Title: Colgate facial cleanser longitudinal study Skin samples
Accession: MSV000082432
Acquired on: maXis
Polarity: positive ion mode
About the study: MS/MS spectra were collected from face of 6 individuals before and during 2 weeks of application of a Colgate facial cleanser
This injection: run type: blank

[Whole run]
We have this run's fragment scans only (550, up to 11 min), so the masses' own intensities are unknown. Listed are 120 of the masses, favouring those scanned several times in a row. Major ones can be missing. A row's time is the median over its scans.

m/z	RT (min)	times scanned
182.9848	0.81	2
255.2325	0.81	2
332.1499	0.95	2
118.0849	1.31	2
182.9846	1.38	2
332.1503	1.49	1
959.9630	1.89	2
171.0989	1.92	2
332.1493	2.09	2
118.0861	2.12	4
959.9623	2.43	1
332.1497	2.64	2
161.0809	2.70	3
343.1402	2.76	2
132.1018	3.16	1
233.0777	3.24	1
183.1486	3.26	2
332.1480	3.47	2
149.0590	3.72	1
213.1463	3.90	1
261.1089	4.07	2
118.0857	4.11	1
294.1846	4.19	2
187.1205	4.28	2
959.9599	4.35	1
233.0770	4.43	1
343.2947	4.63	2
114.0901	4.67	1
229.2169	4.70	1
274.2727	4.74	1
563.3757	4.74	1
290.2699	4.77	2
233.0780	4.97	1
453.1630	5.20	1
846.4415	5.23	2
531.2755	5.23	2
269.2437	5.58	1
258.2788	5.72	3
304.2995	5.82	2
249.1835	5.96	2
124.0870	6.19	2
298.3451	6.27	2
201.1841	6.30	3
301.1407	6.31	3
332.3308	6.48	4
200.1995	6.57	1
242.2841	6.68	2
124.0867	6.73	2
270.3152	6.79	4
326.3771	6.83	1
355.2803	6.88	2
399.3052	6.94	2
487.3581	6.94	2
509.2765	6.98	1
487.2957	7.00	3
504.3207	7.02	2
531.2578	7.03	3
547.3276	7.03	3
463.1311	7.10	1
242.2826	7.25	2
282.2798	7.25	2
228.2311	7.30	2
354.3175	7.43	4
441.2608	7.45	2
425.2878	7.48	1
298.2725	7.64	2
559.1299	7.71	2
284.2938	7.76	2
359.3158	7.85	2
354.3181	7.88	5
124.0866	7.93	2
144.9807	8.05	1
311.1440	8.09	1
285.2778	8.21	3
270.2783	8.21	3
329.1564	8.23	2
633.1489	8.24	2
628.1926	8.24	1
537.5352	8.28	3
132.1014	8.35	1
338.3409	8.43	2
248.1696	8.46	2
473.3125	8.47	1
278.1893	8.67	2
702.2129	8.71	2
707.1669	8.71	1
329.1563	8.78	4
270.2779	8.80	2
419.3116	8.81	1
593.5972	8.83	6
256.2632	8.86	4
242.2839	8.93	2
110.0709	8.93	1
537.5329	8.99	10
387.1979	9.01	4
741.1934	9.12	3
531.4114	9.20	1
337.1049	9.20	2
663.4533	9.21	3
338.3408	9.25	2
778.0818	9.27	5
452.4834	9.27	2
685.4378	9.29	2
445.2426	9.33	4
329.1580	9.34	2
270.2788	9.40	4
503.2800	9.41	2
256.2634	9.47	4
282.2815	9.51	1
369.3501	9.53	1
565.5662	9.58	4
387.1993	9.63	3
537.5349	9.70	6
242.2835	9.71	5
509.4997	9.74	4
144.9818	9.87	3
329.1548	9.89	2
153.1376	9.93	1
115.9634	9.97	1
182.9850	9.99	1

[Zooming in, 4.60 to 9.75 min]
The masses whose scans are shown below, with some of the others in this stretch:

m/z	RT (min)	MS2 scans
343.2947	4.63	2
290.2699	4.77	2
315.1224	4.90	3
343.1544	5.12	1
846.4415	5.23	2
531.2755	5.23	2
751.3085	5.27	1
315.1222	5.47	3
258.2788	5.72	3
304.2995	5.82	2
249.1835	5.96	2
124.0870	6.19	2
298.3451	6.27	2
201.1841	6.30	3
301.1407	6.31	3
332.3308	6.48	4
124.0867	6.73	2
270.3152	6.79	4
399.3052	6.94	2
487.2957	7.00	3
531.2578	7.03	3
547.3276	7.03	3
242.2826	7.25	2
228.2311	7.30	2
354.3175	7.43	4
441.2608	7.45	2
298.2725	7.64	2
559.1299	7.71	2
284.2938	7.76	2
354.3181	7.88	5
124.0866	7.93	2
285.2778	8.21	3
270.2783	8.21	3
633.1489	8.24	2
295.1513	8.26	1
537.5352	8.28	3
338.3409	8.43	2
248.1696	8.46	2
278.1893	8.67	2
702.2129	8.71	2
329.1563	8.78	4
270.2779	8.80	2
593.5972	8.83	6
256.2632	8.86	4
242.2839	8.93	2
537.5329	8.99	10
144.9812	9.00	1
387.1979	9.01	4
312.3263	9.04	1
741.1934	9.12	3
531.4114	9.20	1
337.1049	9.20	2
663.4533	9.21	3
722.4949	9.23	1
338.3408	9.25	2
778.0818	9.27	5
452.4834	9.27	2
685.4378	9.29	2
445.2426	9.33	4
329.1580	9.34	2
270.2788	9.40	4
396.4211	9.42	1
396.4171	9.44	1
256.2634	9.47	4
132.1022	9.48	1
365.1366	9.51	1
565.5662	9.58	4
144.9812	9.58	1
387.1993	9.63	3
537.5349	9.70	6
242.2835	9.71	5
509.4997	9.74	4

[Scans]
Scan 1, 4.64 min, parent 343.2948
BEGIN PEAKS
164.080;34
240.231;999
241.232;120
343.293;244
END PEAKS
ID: The ion is C19H39N2O3+. This scan alone may not settle the call.
Annotated peaks:
343.293: C19H39N2O3+ precursor
240.231: C15H30NO+ (C4H9NO2 lost)

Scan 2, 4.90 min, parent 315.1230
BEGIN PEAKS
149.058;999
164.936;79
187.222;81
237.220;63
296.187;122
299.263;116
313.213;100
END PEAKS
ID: Likely Diethylene glycol dibenzoate, O=C(OCCOCCOC(=O)c1ccccc1)c1ccccc1 (C18H18O5, [M+H]+). This scan alone may not settle the call.
Chance of each structure for C18H18O5 [M+H]+:
Diethylene glycol dibenzoate, O=C(OCCOCCOC(=O)c1ccccc1)c1ccccc1 (0.76)
something else (0.24)
Annotated peaks:
149.058: C9H9O2+ (piece *CCOC(=O)c1ccccc1)

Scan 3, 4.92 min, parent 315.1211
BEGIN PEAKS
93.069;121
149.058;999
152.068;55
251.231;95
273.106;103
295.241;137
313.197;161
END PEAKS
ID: Tentative composition C18H19O5+.
Chance of each structure for C18H18O5 [M+H]+:
Diethylene glycol dibenzoate, O=C(OCCOCCOC(=O)c1ccccc1)c1ccccc1 (0.20)
something else (0.80)
Annotated peaks:
149.058: C9H9O2+ (C9H10O3 lost)
93.069: C7H9+

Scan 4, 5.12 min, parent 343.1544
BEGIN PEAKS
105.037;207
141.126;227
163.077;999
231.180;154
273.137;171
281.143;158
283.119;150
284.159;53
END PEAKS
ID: Tentative composition C20H23O5+. This scan alone may not settle the call. Some main peaks are unassigned, so the spectrum may be mixed.

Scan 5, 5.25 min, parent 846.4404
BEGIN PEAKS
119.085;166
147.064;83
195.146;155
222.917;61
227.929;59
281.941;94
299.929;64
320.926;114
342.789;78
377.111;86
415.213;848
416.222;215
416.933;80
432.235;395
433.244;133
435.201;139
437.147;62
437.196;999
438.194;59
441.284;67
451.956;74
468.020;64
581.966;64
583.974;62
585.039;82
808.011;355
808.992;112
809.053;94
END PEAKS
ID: C48H64NO12+; most likely C24H30O6 as [2M+NH4]+. No structure assigned. This ion alone may not settle the call.
Annotated peaks:
441.284: C24H41O7+
438.194: C18H32NO11+
437.196: C26H29O6+
435.201: C23H31O8+
433.244: C21H37O9+
416.222: C27H30NO3+
415.213: C24H31O6+
147.064: C6H11O4+
119.085: C9H11+

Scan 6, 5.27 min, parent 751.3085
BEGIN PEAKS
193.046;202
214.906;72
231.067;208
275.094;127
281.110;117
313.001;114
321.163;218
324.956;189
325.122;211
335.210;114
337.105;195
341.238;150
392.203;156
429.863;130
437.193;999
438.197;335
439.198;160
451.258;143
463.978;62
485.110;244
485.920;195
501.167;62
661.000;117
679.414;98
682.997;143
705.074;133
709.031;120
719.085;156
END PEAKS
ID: Tentative formulas, best first: C40H51N2O8S2+, score 0.10. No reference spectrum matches.

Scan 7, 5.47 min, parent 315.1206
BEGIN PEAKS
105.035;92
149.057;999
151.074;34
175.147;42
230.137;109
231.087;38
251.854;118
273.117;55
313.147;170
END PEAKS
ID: The ion is C18H19O5+. This scan alone may not settle the call. Some main peaks are unassigned, so the spectrum may be mixed.

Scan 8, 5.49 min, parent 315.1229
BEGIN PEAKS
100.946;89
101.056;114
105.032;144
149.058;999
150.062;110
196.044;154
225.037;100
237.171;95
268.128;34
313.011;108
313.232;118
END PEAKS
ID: Likely Diethylene glycol dibenzoate, O=C(OCCOCCOC(=O)c1ccccc1)c1ccccc1 (C18H18O5, [M+H]+). This scan alone may not settle the call.
Chance of each structure for C18H18O5 [M+H]+:
Diethylene glycol dibenzoate, O=C(OCCOCCOC(=O)c1ccccc1)c1ccccc1 (0.87)
something else (0.13)
Annotated peaks:
149.058: C9H9O2+ (piece *CCOC(=O)c1ccccc1)
105.032: C7H5O+ benzoyl

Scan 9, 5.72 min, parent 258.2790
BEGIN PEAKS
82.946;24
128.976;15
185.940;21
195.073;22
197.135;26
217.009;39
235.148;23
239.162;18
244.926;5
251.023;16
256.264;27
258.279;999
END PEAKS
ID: Tentative composition C16H36NO+. This scan alone may not settle the call.

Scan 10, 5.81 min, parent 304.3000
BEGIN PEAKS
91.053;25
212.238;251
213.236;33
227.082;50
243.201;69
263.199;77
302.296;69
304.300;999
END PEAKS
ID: The ion is C21H38N+.

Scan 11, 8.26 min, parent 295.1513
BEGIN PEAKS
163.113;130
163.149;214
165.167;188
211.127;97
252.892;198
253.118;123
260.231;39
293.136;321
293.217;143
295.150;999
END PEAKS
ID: By mass alone: 163.149 C12H19+. No formula scored well. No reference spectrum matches.

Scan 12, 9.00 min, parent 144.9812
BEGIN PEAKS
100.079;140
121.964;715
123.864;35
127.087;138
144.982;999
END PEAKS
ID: Tentative composition C2H7ClO3P+. This scan alone may not settle the call.

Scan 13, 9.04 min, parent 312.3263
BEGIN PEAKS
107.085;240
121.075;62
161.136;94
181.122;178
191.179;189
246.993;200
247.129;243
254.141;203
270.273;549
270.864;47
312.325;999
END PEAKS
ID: Tentative composition C20H42NO+. This scan alone may not settle the call.

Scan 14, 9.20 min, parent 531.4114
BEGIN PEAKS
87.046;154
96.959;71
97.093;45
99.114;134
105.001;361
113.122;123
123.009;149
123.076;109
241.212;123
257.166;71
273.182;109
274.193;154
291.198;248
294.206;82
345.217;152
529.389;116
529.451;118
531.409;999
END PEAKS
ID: Tentative composition C30H59O5S+. This scan alone may not settle the call.

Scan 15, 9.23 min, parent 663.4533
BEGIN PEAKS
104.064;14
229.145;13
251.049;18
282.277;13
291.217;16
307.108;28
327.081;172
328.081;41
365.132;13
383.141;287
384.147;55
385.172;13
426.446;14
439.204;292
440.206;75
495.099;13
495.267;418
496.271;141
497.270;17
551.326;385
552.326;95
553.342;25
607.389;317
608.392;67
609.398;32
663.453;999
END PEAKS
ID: C42H63O4P, seen as [M+H]+. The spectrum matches Tris(2,4-di-tert-butylphenyl)phosphate, CC(C)(C)c1ccc(OP(=O)(Oc2ccc(C(C)(C)C)cc2C(C)(C)C)Oc2ccc(C(C)(C)C)cc2C(C)(C)C)c(C(C)(C)C)c1 (MSI level 2). (Organic acids and derivatives / Organic phosphoric acids and derivatives).
Annotated peaks:
663.453: C42H64O4P+ precursor
607.389: C38H56O4P+ (C4H8 lost)
551.326: C34H48O4P+ (C8H16 lost)
495.267: C30H40O4P+ (C12H24 lost)
439.204: C26H32O4P+
383.141: C22H24O4P+

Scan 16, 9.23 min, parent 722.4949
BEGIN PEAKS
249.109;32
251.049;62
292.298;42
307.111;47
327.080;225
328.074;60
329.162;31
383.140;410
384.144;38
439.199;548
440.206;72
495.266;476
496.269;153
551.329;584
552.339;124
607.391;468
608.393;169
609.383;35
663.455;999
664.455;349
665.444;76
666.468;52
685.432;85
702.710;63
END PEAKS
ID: Tentative composition C44H69NO5P+.
Annotated peaks:
666.468: C41H65NO4P+ (C3H4O lost)
663.455: C42H64O4P+ (C2H5NO lost)
607.391: C38H56O4P+ (C6H13NO lost)
551.329: C34H48O4P+ (C10H21NO lost)
495.266: C30H40O4P+
439.199: C26H32O4P+
292.298: C20H38N+

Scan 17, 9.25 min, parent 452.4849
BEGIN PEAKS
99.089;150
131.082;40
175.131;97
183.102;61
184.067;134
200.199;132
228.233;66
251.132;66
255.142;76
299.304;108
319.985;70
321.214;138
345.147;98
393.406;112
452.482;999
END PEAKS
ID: Tentative composition C30H62NO+. This scan alone may not settle the call.

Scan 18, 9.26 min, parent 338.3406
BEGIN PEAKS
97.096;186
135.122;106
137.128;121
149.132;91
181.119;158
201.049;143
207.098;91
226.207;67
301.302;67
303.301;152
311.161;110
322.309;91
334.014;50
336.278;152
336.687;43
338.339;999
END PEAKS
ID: The ion is C22H44NO+. This scan alone may not settle the call.

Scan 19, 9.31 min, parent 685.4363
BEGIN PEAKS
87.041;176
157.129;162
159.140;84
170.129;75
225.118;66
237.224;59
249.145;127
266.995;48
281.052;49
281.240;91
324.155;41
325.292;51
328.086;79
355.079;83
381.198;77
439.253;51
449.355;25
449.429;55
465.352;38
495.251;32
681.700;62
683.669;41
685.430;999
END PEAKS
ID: Appears at about the same time as scan 15, and together they fit one molecule, C42H63O4P, as [M+H]+ there and [M+Na]+ here. The ion is then C42H63NaO4P+.

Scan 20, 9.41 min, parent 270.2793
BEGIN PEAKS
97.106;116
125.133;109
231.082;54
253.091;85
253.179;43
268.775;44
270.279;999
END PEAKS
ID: Tentative composition C17H36NO+.

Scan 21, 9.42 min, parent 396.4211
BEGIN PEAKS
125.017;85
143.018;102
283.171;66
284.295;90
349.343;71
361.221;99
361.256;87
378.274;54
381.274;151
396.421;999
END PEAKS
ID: Tentative composition C26H54NO+. This scan alone may not settle the call.

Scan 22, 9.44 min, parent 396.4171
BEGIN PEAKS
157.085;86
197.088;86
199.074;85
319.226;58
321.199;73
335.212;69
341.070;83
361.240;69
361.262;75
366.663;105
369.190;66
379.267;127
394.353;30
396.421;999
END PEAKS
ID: Tentative composition C26H54NO+. This scan alone may not settle the call.

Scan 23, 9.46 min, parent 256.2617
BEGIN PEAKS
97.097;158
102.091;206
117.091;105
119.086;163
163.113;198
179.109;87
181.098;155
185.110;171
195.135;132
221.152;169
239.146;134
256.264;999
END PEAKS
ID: Tentative composition C16H34NO+. This scan alone may not settle the call.

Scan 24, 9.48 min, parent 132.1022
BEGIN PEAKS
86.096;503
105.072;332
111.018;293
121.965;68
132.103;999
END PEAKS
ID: C6H14NO2+; most likely C6H13NO2 as [M+H]+. No structure assigned.

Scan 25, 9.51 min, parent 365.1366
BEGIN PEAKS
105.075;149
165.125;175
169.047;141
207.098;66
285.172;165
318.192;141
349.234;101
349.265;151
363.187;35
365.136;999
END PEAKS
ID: Tentative composition C20H22NaO5+. This ion alone may not settle the call.

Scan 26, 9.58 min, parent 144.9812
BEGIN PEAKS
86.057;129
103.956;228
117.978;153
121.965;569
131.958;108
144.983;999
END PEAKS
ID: Likely inorganic or metal-containing ion.

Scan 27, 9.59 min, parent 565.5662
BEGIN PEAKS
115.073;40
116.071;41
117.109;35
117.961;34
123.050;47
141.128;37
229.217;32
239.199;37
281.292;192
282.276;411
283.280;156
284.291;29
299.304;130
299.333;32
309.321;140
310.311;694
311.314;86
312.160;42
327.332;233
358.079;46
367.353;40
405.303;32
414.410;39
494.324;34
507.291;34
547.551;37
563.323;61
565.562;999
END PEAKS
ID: [M+H]+ of C36H72N2O2; probably N-[2-(hexadecanoylamino)ethyl]octadecanamide, CCCCCCCCCCCCCCCCCC(=O)NCCNC(=O)CCCCCCCCCCCCCCC or a near isomer. Class: Fatty Acyls. This scan alone may not settle the call.
Annotated peaks:
565.562: C36H73N2O2+ precursor
547.551: C36H71N2O+ (H2O lost)
310.311: C20H40NO+
299.304: C18H39N2O+
282.276: C18H36NO+
239.199: C15H27O2+
229.217: C14H29O2+
141.128: C9H17O+
116.071: C5H10NO2+

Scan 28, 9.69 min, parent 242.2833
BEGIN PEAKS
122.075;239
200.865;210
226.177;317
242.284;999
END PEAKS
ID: The ion is C16H36N+.

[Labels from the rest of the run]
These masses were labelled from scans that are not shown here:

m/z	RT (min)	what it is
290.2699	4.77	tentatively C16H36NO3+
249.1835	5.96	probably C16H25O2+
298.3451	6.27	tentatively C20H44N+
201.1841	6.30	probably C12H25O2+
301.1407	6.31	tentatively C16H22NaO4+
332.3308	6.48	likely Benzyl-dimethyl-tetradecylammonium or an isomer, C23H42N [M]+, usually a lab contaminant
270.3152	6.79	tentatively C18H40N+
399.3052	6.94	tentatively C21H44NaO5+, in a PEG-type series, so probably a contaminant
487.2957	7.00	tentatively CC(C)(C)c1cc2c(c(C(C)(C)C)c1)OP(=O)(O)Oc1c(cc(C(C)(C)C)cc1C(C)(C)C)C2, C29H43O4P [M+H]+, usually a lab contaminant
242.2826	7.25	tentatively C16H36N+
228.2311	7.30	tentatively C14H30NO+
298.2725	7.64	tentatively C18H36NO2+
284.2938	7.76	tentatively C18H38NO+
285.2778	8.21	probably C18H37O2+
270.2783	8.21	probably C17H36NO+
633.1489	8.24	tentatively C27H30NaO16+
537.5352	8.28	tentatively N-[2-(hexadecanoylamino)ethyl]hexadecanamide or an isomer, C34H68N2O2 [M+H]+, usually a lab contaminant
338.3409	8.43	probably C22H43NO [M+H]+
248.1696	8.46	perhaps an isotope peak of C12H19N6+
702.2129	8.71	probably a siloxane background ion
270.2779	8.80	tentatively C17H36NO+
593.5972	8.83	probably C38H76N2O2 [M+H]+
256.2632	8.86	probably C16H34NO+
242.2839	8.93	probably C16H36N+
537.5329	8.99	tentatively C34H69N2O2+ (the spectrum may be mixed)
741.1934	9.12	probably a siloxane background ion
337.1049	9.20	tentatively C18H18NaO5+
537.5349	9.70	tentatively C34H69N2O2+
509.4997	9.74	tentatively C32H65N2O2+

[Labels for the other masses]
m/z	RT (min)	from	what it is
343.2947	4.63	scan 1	probably C19H39N2O3+
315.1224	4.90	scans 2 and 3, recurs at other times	likely Diethylene glycol dibenzoate, C18H18O5 [M+H]+, usually a lab contaminant (perhaps background, or a peak's tail)
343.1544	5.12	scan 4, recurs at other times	tentatively C20H23O5+ (the spectrum may be mixed) (perhaps background, or a peak's tail)
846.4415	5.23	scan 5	probably C24H30O6 [2M+NH4]+
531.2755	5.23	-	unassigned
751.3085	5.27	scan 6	unassigned
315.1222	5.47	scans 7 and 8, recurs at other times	likely Diethylene glycol dibenzoate, C18H18O5 [M+H]+, usually a lab contaminant (perhaps background, or a peak's tail)
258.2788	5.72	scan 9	tentatively C16H36NO+
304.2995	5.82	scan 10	probably C21H38N+
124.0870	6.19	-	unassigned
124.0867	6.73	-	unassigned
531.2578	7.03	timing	probably [M+2Na-H]+ of the molecule that gives 487.2957 (C29H43O4P), usually a lab contaminant
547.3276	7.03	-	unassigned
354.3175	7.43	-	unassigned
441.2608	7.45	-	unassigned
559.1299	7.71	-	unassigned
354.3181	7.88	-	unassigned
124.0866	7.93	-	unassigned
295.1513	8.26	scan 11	unassigned
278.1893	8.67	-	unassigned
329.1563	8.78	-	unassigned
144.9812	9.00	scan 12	tentatively C2H7ClO3P+
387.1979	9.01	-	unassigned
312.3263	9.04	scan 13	tentatively C20H42NO+
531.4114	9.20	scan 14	tentatively C30H59O5S+
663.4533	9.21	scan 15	putatively Tris(2,4-di-tert-butylphenyl)phosphate, C42H63O4P [M+H]+, usually a lab contaminant
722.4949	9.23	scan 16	tentatively C44H69NO5P+
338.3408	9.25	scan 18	probably C22H44NO+
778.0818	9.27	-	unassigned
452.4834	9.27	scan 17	tentatively C30H62NO+
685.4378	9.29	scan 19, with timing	probably [M+Na]+ of the molecule that gives 663.4533 (putatively Tris(2,4-di-tert-butylphenyl)phosphate), usually a lab contaminant
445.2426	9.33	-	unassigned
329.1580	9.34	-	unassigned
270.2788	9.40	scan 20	tentatively C17H36NO+
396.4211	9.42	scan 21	tentatively C26H54NO+
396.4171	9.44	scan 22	tentatively C26H54NO+
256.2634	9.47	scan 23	tentatively C16H34NO+
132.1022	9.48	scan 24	probably C6H13NO2 [M+H]+
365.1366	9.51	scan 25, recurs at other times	tentatively C20H22NaO5+ (perhaps background, or a peak's tail)
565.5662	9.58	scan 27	likely N-[2-(hexadecanoylamino)ethyl]octadecanamide or an isomer, C36H72N2O2 [M+H]+, usually a lab contaminant
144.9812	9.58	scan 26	probably an inorganic or metal-containing ion
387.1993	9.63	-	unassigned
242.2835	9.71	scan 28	probably C16H36N+

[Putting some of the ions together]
- At 7.00 min, 2 masses probably come from one molecule, tentatively CC(C)(C)c1cc2c(c(C(C)(C)C)c1)OP(=O)(O)Oc1c(cc(C(C)(C)C)cc1C(C)(C)C)C2 (C29H43O4P), usually a lab contaminant: 487.2957 [M+H]+ and 531.2578 [M+2Na-H]+.
- At 9.21 min, 2 masses probably come from one molecule, putatively Tris(2,4-di-tert-butylphenyl)phosphate (C42H63O4P), usually a lab contaminant: 663.4533 [M+H]+ and 685.4378 [M+Na]+.